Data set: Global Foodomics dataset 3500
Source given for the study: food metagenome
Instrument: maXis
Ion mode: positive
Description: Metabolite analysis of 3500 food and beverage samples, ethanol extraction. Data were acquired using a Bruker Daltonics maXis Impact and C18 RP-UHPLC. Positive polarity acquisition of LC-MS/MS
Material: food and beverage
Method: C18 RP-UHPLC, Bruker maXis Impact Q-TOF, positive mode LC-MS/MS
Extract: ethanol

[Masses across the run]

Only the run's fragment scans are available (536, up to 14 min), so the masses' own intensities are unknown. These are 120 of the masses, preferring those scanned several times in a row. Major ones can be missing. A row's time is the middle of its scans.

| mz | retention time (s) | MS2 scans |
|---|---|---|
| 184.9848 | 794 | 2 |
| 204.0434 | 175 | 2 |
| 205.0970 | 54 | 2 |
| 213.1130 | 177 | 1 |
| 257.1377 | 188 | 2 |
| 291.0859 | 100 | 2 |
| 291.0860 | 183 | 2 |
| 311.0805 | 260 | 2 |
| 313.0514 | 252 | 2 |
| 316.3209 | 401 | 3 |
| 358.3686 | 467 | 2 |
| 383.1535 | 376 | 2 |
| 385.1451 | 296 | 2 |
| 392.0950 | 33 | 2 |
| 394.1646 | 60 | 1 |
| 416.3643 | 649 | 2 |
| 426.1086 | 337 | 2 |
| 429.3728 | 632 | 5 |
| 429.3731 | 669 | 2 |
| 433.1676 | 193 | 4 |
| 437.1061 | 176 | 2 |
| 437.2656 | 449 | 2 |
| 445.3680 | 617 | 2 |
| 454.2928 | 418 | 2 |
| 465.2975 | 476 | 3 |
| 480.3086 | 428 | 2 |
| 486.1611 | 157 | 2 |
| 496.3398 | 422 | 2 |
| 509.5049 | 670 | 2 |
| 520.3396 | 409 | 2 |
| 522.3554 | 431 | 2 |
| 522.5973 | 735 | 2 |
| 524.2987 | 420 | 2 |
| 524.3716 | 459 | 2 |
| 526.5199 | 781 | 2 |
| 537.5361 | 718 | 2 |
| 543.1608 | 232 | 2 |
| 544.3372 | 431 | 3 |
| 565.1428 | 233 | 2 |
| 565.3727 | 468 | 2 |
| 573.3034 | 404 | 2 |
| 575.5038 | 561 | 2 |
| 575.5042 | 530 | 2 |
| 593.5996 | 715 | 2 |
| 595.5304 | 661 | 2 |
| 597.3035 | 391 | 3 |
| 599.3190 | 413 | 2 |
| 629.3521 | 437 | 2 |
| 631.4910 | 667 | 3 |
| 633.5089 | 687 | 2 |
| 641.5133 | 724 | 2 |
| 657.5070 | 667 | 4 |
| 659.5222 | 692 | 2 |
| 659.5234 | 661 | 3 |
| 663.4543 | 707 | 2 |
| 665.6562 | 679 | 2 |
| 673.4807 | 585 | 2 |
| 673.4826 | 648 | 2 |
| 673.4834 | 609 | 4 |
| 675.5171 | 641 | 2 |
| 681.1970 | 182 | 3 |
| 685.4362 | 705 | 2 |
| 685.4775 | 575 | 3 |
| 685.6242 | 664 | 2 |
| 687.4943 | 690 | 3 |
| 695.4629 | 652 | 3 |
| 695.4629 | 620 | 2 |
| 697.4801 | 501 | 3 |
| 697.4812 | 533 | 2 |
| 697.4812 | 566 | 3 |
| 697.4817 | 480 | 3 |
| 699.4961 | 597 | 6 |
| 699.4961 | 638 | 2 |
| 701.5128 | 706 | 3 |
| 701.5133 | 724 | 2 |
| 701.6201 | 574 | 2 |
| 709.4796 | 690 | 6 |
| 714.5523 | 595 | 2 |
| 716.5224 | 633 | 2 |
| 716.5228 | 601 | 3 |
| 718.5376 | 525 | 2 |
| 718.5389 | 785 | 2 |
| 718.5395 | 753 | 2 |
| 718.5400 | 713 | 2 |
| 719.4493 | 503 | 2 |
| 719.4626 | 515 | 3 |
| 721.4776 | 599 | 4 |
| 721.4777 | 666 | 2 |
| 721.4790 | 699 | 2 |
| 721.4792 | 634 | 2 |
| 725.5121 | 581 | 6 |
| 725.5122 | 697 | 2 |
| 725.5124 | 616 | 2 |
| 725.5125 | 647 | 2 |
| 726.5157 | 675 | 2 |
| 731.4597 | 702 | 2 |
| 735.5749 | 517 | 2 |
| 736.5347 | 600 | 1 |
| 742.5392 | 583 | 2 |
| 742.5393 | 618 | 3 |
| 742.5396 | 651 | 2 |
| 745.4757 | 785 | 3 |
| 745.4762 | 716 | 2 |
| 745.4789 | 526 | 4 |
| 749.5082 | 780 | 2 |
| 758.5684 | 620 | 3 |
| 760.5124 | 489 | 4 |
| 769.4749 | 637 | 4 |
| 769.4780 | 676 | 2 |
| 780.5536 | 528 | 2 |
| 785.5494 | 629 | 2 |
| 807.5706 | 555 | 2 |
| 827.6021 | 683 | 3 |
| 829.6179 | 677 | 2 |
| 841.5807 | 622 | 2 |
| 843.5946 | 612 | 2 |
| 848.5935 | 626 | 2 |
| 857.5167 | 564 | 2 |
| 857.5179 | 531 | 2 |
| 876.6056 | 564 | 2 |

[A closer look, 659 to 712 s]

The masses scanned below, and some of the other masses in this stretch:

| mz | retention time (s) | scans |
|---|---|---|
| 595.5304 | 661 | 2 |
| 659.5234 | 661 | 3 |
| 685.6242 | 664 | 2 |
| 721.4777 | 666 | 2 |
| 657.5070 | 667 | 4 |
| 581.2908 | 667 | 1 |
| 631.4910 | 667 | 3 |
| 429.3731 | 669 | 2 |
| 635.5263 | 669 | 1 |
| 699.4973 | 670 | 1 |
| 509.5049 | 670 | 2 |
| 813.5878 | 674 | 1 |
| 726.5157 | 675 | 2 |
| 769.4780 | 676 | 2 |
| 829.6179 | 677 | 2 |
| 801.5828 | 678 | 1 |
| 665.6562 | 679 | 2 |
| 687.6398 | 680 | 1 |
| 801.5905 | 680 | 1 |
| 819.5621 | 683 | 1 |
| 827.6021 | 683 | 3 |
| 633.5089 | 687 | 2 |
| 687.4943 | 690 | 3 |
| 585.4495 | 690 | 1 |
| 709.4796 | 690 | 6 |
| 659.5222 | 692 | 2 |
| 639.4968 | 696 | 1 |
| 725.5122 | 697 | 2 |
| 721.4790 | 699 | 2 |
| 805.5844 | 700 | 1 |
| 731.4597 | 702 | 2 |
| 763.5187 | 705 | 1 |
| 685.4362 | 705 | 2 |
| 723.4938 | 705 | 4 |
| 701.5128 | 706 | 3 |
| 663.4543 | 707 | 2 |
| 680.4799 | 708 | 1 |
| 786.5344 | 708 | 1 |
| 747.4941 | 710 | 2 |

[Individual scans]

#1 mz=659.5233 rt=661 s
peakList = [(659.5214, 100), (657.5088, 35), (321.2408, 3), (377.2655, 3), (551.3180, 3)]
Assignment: Composition C39H72NaO6+; not identified further. This scan alone may not settle the call.

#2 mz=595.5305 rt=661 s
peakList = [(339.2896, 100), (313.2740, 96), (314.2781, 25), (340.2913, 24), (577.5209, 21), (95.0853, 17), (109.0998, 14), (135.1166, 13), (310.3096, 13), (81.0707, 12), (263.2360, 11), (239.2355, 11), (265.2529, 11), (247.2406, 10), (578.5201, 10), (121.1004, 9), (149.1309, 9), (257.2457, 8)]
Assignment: Composition C37H71O5+; not identified further.

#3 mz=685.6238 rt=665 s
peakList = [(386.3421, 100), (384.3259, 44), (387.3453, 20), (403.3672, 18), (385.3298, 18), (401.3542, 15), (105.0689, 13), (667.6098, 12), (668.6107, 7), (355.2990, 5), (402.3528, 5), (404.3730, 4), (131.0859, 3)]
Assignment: Tentative composition C44H81N2O3+.

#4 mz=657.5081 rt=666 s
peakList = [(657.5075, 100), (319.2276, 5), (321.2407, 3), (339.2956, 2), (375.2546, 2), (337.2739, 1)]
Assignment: Composition C39H70NaO6+; not identified further. This scan alone may not settle the call.

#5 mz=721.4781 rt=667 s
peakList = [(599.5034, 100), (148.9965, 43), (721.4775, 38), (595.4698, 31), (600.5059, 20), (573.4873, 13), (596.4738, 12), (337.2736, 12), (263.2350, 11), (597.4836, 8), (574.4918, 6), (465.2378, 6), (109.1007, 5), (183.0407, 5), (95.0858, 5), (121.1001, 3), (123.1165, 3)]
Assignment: Tentative composition C39H71NaO8P+.
Annotated peaks:
- 95.0858 C7H11+
- 109.1007 C8H13+
- 148.9965 C2H7NaO4P+
- 263.2350 C18H31O+
- 337.2736 C21H37O3+
- 465.2378 C23H39NaO6P+
- 573.4873 C37H65O4+
- 597.4836 C37H66NaO4+
- 721.4775 precursor

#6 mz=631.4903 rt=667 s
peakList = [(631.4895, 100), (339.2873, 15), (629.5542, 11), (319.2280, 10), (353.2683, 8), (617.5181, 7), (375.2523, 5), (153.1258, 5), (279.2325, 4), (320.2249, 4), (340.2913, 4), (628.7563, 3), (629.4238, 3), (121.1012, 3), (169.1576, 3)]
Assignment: Composition C37H68NaO6+; not identified further. This scan alone may not settle the call.

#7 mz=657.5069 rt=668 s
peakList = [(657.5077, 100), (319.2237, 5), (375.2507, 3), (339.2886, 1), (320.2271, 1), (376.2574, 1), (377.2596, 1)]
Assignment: Tentative composition C39H70NaO6+.
Annotated peaks:
- 319.2237 C18H32NaO3+
- 339.2886 C21H39O3+
- 657.5077 precursor

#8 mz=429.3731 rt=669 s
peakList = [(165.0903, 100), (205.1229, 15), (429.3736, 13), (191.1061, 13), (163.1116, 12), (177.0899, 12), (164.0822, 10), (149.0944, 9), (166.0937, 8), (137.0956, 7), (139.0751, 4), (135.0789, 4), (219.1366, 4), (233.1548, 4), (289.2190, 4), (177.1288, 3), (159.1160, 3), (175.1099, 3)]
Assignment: Ion C29H49O2+, likely [M+H]+ of C29H48O2; structure open.
Annotated peaks:
- 135.0789 C9H11O+
- 137.0956 C9H13O+
- 139.0751 C8H11O2+
- 163.1116 C11H15O+
- 165.0903 C10H13O2+
- 177.0899 C11H13O2+
- 191.1061 C12H15O2+
- 219.1366 C14H19O2+
- 429.3736 precursor

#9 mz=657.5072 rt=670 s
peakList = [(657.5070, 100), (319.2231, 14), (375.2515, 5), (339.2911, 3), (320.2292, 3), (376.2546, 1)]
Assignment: Tentative composition C39H70NaO6+.
Annotated peaks:
- 319.2231 C18H32NaO3+
- 375.2515 C23H35O4+
- 657.5070 precursor

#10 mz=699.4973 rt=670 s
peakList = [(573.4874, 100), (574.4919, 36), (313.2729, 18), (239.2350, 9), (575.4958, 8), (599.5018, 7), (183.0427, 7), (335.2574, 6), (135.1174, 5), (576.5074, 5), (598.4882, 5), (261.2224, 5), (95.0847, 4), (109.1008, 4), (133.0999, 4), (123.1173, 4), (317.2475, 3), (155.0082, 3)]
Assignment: Tentatively CCC=CCC=CCC=CCCCCCCCC(=O)OC(COC(=O)CCCCCCCCCCCCCCC)COP(=O)(O)OCC or a related isomer (C39H71O8P, [M+H]+). Likely class: Glycerophospholipids.
Annotated peaks:
- 95.0847 C7H11+
- 109.1008 C8H13+
- 133.0999 C10H13+
- 183.0427 C12H7O2+
- 239.2350 C16H31O+
- 313.2729 C19H37O3+
- 335.2574 C21H35O3+
- 573.4874 C37H65O4+
- 599.5018 C39H67O4+

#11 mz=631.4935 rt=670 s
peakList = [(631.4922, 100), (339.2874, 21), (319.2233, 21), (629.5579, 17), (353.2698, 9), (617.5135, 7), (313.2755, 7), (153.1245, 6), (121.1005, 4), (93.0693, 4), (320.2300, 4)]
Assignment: Low-mass fragments fit 121.1005 C9H13+, 93.0693 C7H9+. No formula scored well. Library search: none.

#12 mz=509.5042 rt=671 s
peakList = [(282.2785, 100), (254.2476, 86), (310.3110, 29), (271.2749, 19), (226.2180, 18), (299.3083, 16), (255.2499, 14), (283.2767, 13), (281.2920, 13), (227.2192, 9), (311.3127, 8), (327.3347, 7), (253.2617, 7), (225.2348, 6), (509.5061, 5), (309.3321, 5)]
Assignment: Tentatively N-[2-(tetradecanoylamino)ethyl]hexadecanamide, CCCCCCCCCCCCCCCC(=O)NCCNC(=O)CCCCCCCCCCCCC or a related isomer (C32H64N2O2, [M+H]+). This scan alone may not settle the call.
Annotated peaks:
- 253.2617 C16H33N2+
- 254.2476 C16H32NO+
- 282.2785 C18H36NO+
- 327.3347 C20H43N2O+
- 509.5061 precursor

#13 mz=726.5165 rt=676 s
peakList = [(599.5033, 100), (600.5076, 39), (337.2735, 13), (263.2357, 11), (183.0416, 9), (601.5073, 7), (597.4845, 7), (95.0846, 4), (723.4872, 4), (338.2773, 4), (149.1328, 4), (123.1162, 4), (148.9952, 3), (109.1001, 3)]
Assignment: Tentative composition C41H74O8P+. The selected precursor is its M+1 isotope peak.

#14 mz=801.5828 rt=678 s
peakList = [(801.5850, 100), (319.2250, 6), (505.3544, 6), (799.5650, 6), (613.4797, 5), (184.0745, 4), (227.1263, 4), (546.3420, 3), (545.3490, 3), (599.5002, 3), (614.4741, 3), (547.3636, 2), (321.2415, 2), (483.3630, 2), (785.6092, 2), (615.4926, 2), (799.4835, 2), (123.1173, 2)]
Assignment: Tentative composition C44H83NO9P+. The selected precursor is its M+1 isotope peak.

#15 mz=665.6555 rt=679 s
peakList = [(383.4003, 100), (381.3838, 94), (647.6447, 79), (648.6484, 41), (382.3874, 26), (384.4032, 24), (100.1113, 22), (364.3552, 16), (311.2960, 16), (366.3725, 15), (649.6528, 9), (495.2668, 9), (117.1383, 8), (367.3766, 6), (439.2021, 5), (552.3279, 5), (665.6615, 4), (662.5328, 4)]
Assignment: Ion C42H85N2O3+, likely [M+H]+ of C42H84N2O3; structure open. Likely class: Fatty Acyls.
Annotated peaks:
- 100.1113 C6H14N+
- 117.1383 C6H17N2+
- 364.3552 C24H46NO+
- 366.3725 C24H48NO+
- 381.3838 C24H49N2O+
- 647.6447 C42H83N2O2+ (H2O lost)
Chance of each structure for C42H84N2O3 [M+H]+:
- CCCCCCCCCCCCCCCCCC(=O)NCCCCCCNC(=O)CCCCCCCCCCC(O)CCCCCC (in silico), p=0.19
- none of these, p=0.81

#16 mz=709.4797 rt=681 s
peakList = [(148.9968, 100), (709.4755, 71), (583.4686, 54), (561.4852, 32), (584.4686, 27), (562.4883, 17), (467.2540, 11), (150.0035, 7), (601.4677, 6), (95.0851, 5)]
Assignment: Ion C38H71NaO8P+, likely [M+Na]+ of C38H71O8P; structure open.
Annotated peaks:
- 95.0851 C7H11+
- 148.9968 C2H7NaO4P+
- 709.4755 precursor
Chance of each structure for C38H71O8P [M+Na]+:
- CCCCCC=CCC=CCCCCCCCC(=O)OC(COC(=O)CCCCCCCCCCCCCC)COP(=O)(O)OCC, p=0.19
- CCCCC=CCC=CCCCCCCCC(=O)OC(COC(=O)CCCCCCCCCCCCCCC)COP(=O)(O)OCC, p=0.14
- CCCC=CCC=CCCCCCCCC(=O)OC(COC(=O)CCCCCCCCCCCCCCCC)COP(=O)(O)OCC, p=0.06
- CCCCC=CCCCCCCCC(=O)OCC(COP(=O)(O)OCC)OC(=O)CCCCCCCC=CCCCCCCCCC, p=0.05
- CCCC=CCCCCCCCC(=O)OCC(COP(=O)(O)OCC)OC(=O)CCCCCCCCCC=CCCCCCCCC, p=0.03
- none of these, p=0.53

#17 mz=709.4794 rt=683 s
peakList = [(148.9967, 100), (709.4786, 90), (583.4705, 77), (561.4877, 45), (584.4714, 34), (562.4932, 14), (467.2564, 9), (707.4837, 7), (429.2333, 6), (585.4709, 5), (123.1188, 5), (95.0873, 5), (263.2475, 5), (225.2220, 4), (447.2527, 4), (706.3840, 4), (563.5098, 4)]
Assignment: Ion C38H71NaO8P+, likely [M+Na]+ of C38H71O8P; structure open. This scan alone may not settle the call.
Annotated peaks:
- 148.9967 C2H7NaO4P+
- 561.4877 C36H65O4+
- 709.4786 precursor
Chance of each structure for C38H71O8P [M+Na]+:
- CCCCCC=CCC=CCCCCCCCC(=O)OC(COC(=O)CCCCCCCCCCCCCC)COP(=O)(O)OCC, p=0.15
- CCCCC=CCC=CCCCCCCCC(=O)OC(COC(=O)CCCCCCCCCCCCCCC)COP(=O)(O)OCC, p=0.12
- CCCC=CCC=CCCCCCCCC(=O)OC(COC(=O)CCCCCCCCCCCCCCCC)COP(=O)(O)OCC, p=0.05
- CCCCC=CCCCCCCCC(=O)OCC(COP(=O)(O)OCC)OC(=O)CCCCCCCC=CCCCCCCCCC, p=0.04
- CCCC=CCCCCCCCC(=O)OCC(COP(=O)(O)OCC)OC(=O)CCCCCCCCCC=CCCCCCCCC, p=0.03
- none of these, p=0.61

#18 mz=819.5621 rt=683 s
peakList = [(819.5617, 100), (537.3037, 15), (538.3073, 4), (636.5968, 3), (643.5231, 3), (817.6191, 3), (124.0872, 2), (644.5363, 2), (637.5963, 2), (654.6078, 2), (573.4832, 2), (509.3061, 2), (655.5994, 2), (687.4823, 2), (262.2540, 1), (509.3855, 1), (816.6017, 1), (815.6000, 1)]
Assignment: Tentative composition C44H81N2NaO8P+. Another ion of the same compound would help confirm this.
Annotated peaks:
- 537.3037 C26H47N2NaO6P+
- 637.5963 C41H78N2NaO+
- 819.5617 precursor

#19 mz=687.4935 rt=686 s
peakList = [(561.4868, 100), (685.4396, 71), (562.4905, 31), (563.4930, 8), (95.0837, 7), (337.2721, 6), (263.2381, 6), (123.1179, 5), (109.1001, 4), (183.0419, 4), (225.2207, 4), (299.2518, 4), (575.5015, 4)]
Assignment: Ion C38H72O8P+, likely [M+H]+ of C38H71O8P; structure open.

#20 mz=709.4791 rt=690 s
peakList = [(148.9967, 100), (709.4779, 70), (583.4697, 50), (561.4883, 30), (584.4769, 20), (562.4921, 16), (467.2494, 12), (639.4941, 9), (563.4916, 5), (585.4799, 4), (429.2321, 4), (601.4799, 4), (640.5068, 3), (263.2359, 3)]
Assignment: Ion C38H71NaO8P+, likely [M+Na]+ of C38H71O8P; structure open. This scan alone may not settle the call.
Annotated peaks:
- 148.9967 C2H7NaO4P+
- 467.2494 C23H41NaO6P+
- 584.4769 C36H65NaO4+•
- 709.4779 precursor
Chance of each structure for C38H71O8P [M+Na]+:
- CCCCCC=CCC=CCCCCCCCC(=O)OC(COC(=O)CCCCCCCCCCCCCC)COP(=O)(O)OCC, p=0.15
- CCCCC=CCC=CCCCCCCCC(=O)OC(COC(=O)CCCCCCCCCCCCCCC)COP(=O)(O)OCC, p=0.12
- CCCC=CCC=CCCCCCCCC(=O)OC(COC(=O)CCCCCCCCCCCCCCCC)COP(=O)(O)OCC, p=0.05
- CCCCC=CCCCCCCCC(=O)OCC(COP(=O)(O)OCC)OC(=O)CCCCCCCC=CCCCCCCCCC, p=0.04
- CCCC=CCCCCCCCC(=O)OCC(COP(=O)(O)OCC)OC(=O)CCCCCCCCCC=CCCCCCCCC, p=0.03
- none of these, p=0.61

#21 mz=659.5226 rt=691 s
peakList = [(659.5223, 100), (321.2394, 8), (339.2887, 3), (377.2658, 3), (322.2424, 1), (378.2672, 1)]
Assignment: Ion C39H72NaO6+, likely [M+Na]+ of C39H72O6; structure open.
Annotated peaks:
- 321.2394 C18H34NaO3+
- 339.2887 C21H39O3+
- 659.5223 precursor
Chance of each structure for C39H72O6 [M+Na]+:
- CCCCCCC(O)CC=CCCCCCCCC(=O)OCCCOC(=O)CCCCCCCC=CCC(O)CCCCCC, p=0.11
- CCCCCCC(O)CC=CCCCCCCCC(=O)OCC(C)OC(=O)CCCCCCCC=CCC(O)CCCCCC, p=0.06
- none of these, p=0.83

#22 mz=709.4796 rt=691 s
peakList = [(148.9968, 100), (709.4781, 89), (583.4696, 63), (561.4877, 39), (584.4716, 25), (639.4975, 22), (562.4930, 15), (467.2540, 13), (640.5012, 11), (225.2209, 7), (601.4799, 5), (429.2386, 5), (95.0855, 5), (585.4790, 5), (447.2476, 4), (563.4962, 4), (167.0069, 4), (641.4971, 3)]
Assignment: Ion C38H71NaO8P+, likely [M+Na]+ of C38H71O8P; structure open. This scan alone may not settle the call.
Annotated peaks:
- 95.0855 C7H11+
- 148.9968 C2H7NaO4P+
- 225.2209 C15H29O+
- 429.2386 C22H38O6P+
- 561.4877 C36H65O4+
- 709.4781 precursor
Chance of each structure for C38H71O8P [M+Na]+:
- CCCCCC=CCC=CCCCCCCCC(=O)OC(COC(=O)CCCCCCCCCCCCCC)COP(=O)(O)OCC, p=0.14
- CCCCC=CCC=CCCCCCCCC(=O)OC(COC(=O)CCCCCCCCCCCCCCC)COP(=O)(O)OCC, p=0.10
- CCCC=CCC=CCCCCCCCC(=O)OC(COC(=O)CCCCCCCCCCCCCCCC)COP(=O)(O)OCC, p=0.05
- CCCCC=CCCCCCCCC(=O)OCC(COP(=O)(O)OCC)OC(=O)CCCCCCCC=CCCCCCCCCC, p=0.04
- none of these, p=0.67

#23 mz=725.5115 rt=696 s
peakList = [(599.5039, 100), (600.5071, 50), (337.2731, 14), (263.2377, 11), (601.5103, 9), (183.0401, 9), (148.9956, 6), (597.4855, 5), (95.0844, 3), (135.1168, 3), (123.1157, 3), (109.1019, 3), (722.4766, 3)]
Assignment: Composition C41H74O8P+; not identified further.

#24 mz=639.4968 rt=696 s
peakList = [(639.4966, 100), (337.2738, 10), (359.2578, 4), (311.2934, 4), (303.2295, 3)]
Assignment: Tentative composition C41H67O5+.
Annotated peaks:
- 303.2295 C20H31O2+
- 311.2934 C20H39O2+
- 337.2738 C21H37O3+
- 359.2578 C23H35O3+
- 639.4966 precursor

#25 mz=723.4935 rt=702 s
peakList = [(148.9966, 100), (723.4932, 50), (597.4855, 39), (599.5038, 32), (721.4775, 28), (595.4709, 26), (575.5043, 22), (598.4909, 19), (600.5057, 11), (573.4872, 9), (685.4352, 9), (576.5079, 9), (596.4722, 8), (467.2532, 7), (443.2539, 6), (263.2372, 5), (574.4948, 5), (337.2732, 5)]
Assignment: Ion C39H73NaO8P+, likely [M+Na]+ of C39H73O8P; structure open. This scan alone may not settle the call.
Annotated peaks:
- 148.9966 C2H7NaO4P+
- 337.2732 C21H37O3+
- 443.2539 C23H40O6P+
- 467.2532 C23H41NaO6P+
- 573.4872 C37H65O4+
- 723.4932 precursor
Chance of each structure for C39H73O8P [M+Na]+:
- 1-palmitoyl-2-linoleoyl-glycero-3-phosphoethanol, CCCCCC=CCC=CCCCCCCCC(=O)OC(COC(=O)CCCCCCCCCCCCCCC)COP(=O)(O)OCC, p=0.14
- CCCCCC=CCC=CCCCCCCCC(=O)OCC(COP(=O)(O)OCC)OC(=O)CCCCCCCCCCCCCCC, p=0.07
- CCCCCC=CCC=CCCCCCCCC(=O)OC(COC(=O)C(C)CCCCCCCCCCCCC)COP(=O)(O)OCC, p=0.07
- CCCCCCC=CCC=CCCCCCCCCCC(=O)OC(COC(=O)CCCCCCCCCCCC)COP(=O)(O)OCC, p=0.03
- CCCCC=CCCCCCCCC(=O)OCC(COP(=O)(O)OCC)OC(=O)CCCCCCCCCC=CCCCCCCCC, p=0.03
- none of these, p=0.66

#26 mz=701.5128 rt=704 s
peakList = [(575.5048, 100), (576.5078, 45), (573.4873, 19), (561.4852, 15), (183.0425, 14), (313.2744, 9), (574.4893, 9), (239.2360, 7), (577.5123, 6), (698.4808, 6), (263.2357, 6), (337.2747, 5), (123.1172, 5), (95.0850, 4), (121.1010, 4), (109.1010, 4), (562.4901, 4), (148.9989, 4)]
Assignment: Composition C39H74O8P+; not identified further.

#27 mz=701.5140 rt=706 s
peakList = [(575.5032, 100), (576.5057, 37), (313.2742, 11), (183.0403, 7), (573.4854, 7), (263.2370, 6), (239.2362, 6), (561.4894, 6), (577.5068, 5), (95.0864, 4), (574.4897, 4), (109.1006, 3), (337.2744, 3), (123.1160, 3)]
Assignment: Tentatively 1-palmitoyl-2-linoleoyl-glycero-3-phosphoethanol, CCCCCC=CCC=CCCCCCCCC(=O)OC(COC(=O)CCCCCCCCCCCCCCC)COP(=O)(O)OCC or a related isomer (C39H73O8P, [M+H]+).
Annotated peaks:
- 183.0403 C5H12O5P+
- 239.2362 C16H31O+
- 263.2370 C18H31O+
- 573.4854 C37H65O4+
- 575.5032 C37H67O4+

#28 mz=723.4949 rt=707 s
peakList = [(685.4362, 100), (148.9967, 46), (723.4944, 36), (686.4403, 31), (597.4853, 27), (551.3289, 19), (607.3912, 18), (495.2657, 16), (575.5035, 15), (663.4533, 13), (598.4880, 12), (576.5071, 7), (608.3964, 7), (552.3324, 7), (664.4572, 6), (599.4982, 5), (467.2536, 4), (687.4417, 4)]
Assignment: Tentative composition C39H73NaO8P+. Much of the strong signal is not assigned to this ion.

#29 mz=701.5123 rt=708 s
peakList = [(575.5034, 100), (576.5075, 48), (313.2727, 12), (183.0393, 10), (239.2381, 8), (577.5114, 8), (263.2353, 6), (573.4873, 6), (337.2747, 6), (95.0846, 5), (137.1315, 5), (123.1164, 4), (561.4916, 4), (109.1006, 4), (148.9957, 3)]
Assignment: Tentatively 1-palmitoyl-2-linoleoyl-glycero-3-phosphoethanol, CCCCCC=CCC=CCCCCCCCC(=O)OC(COC(=O)CCCCCCCCCCCCCCC)COP(=O)(O)OCC or a related isomer (C39H73O8P, [M+H]+).
Annotated peaks:
- 95.0846 C7H11+
- 123.1164 C9H15+
- 137.1315 C10H17+
- 263.2353 C18H31O+
- 313.2727 C19H37O3+
- 573.4873 C37H65O4+
- 575.5034 C37H67O4+

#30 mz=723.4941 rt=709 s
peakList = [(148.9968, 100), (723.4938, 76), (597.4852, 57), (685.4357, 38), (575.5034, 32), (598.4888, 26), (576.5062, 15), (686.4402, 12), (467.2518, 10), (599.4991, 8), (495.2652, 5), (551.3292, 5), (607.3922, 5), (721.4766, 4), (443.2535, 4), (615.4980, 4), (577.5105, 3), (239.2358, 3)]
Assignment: Tentatively 1-palmitoyl-2-linoleoyl-glycero-3-phosphoethanol, CCCCCC=CCC=CCCCCCCCC(=O)OC(COC(=O)CCCCCCCCCCCCCCC)COP(=O)(O)OCC or a related isomer (C39H73O8P, [M+Na]+). Likely class: Glycerophospholipids.
Annotated peaks:
- 148.9968 C2H7NaO4P+
- 467.2518 C23H41NaO6P+
- 575.5034 C37H67O4+
- 599.4991 C37H68NaO4+
- 723.4938 precursor

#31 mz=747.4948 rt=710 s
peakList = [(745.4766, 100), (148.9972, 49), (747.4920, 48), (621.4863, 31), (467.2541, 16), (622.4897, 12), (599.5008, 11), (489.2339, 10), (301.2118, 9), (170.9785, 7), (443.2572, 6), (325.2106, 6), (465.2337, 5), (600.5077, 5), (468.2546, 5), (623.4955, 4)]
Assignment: Composition C41H73NaO8P+; not identified further.

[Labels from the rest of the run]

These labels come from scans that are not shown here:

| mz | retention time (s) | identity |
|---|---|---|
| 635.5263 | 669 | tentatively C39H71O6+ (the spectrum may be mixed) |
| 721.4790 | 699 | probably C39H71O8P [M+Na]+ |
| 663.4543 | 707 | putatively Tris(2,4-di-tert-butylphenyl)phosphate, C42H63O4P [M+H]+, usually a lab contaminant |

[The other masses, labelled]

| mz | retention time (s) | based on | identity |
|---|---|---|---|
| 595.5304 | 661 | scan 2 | probably C37H71O5+ |
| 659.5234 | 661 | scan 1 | probably C39H72NaO6+ |
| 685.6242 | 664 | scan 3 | tentatively C44H81N2O3+ |
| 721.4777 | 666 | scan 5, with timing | probably [M+Na]+ of the molecule that gives 699.4973 (C39H71O8P) |
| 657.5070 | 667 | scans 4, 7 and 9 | probably C39H70NaO6+ |
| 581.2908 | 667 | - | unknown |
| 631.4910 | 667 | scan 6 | probably C37H68NaO6+ |
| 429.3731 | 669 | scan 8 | probably C29H48O2 [M+H]+ |
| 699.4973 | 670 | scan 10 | tentatively CCC=CCC=CCC=CCCCCCCCC(=O)OC(COC(=O)CCCCCCCCCCCCCCC)COP(=O)(O)OCC or an isomer, C39H71O8P [M+H]+ |
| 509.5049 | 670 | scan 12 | tentatively N-[2-(tetradecanoylamino)ethyl]hexadecanamide or an isomer, C32H64N2O2 [M+H]+, usually a lab contaminant |
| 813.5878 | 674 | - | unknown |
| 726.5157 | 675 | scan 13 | perhaps an isotope peak of C41H74O8P+ |
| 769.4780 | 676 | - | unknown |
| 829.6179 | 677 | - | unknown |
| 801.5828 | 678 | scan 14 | perhaps an isotope peak of C44H83NO9P+ |
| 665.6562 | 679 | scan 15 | probably C42H84N2O3 [M+H]+ |
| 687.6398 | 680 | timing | probably [M+Na]+ of the molecule that gives 665.6562 (C42H84N2O3) |
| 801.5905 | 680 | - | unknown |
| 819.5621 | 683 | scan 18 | tentatively C44H81N2NaO8P+ |
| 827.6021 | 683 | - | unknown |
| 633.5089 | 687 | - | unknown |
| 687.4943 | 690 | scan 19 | probably C38H71O8P [M+H]+ |
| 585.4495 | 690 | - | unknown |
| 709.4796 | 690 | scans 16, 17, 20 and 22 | probably C38H71O8P [M+Na]+ |
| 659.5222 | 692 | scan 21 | probably C39H72O6 [M+Na]+ |
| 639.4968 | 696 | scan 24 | tentatively C41H67O5+ |
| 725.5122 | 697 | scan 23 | probably C41H74O8P+ |
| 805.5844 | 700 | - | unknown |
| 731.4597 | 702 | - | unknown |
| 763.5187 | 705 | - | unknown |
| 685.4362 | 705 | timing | probably [M+Na]+ of the molecule that gives 663.4543 (putatively Tris(2,4-di-tert-butylphenyl)phosphate), usually a lab contaminant |
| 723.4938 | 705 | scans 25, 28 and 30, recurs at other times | tentatively 1-palmitoyl-2-linoleoyl-glycero-3-phosphoethanol or an isomer, C39H73O8P [M+Na]+ (perhaps background, or a peak's tail) |
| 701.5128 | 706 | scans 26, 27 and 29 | tentatively 1-palmitoyl-2-linoleoyl-glycero-3-phosphoethanol or an isomer, C39H73O8P [M+H]+ |
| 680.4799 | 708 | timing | probably [M+NH4]+ of the molecule that gives 663.4543 (putatively Tris(2,4-di-tert-butylphenyl)phosphate), usually a lab contaminant |
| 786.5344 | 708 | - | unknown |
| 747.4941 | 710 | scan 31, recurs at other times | probably C41H73NaO8P+ (perhaps background, or a peak's tail) |

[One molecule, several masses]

- At 670 s, 2 masses probably come from one molecule, tentatively CCC=CCC=CCC=CCCCCCCCC(=O)OC(COC(=O)CCCCCCCCCCCCCCC)COP(=O)(O)OCC or an isomer (C39H71O8P): 699.4973 [M+H]+ and 721.4777 [M+Na]+.
- At 679 s, 2 masses probably come from one molecule, C42H84N2O3: 665.6562 [M+H]+ and 687.6398 [M+Na]+.
- At 707 s, 3 masses probably come from one molecule, putatively Tris(2,4-di-tert-butylphenyl)phosphate (C42H63O4P), usually a lab contaminant: 663.4543 [M+H]+, 685.4362 [M+Na]+ and 680.4799 [M+NH4]+.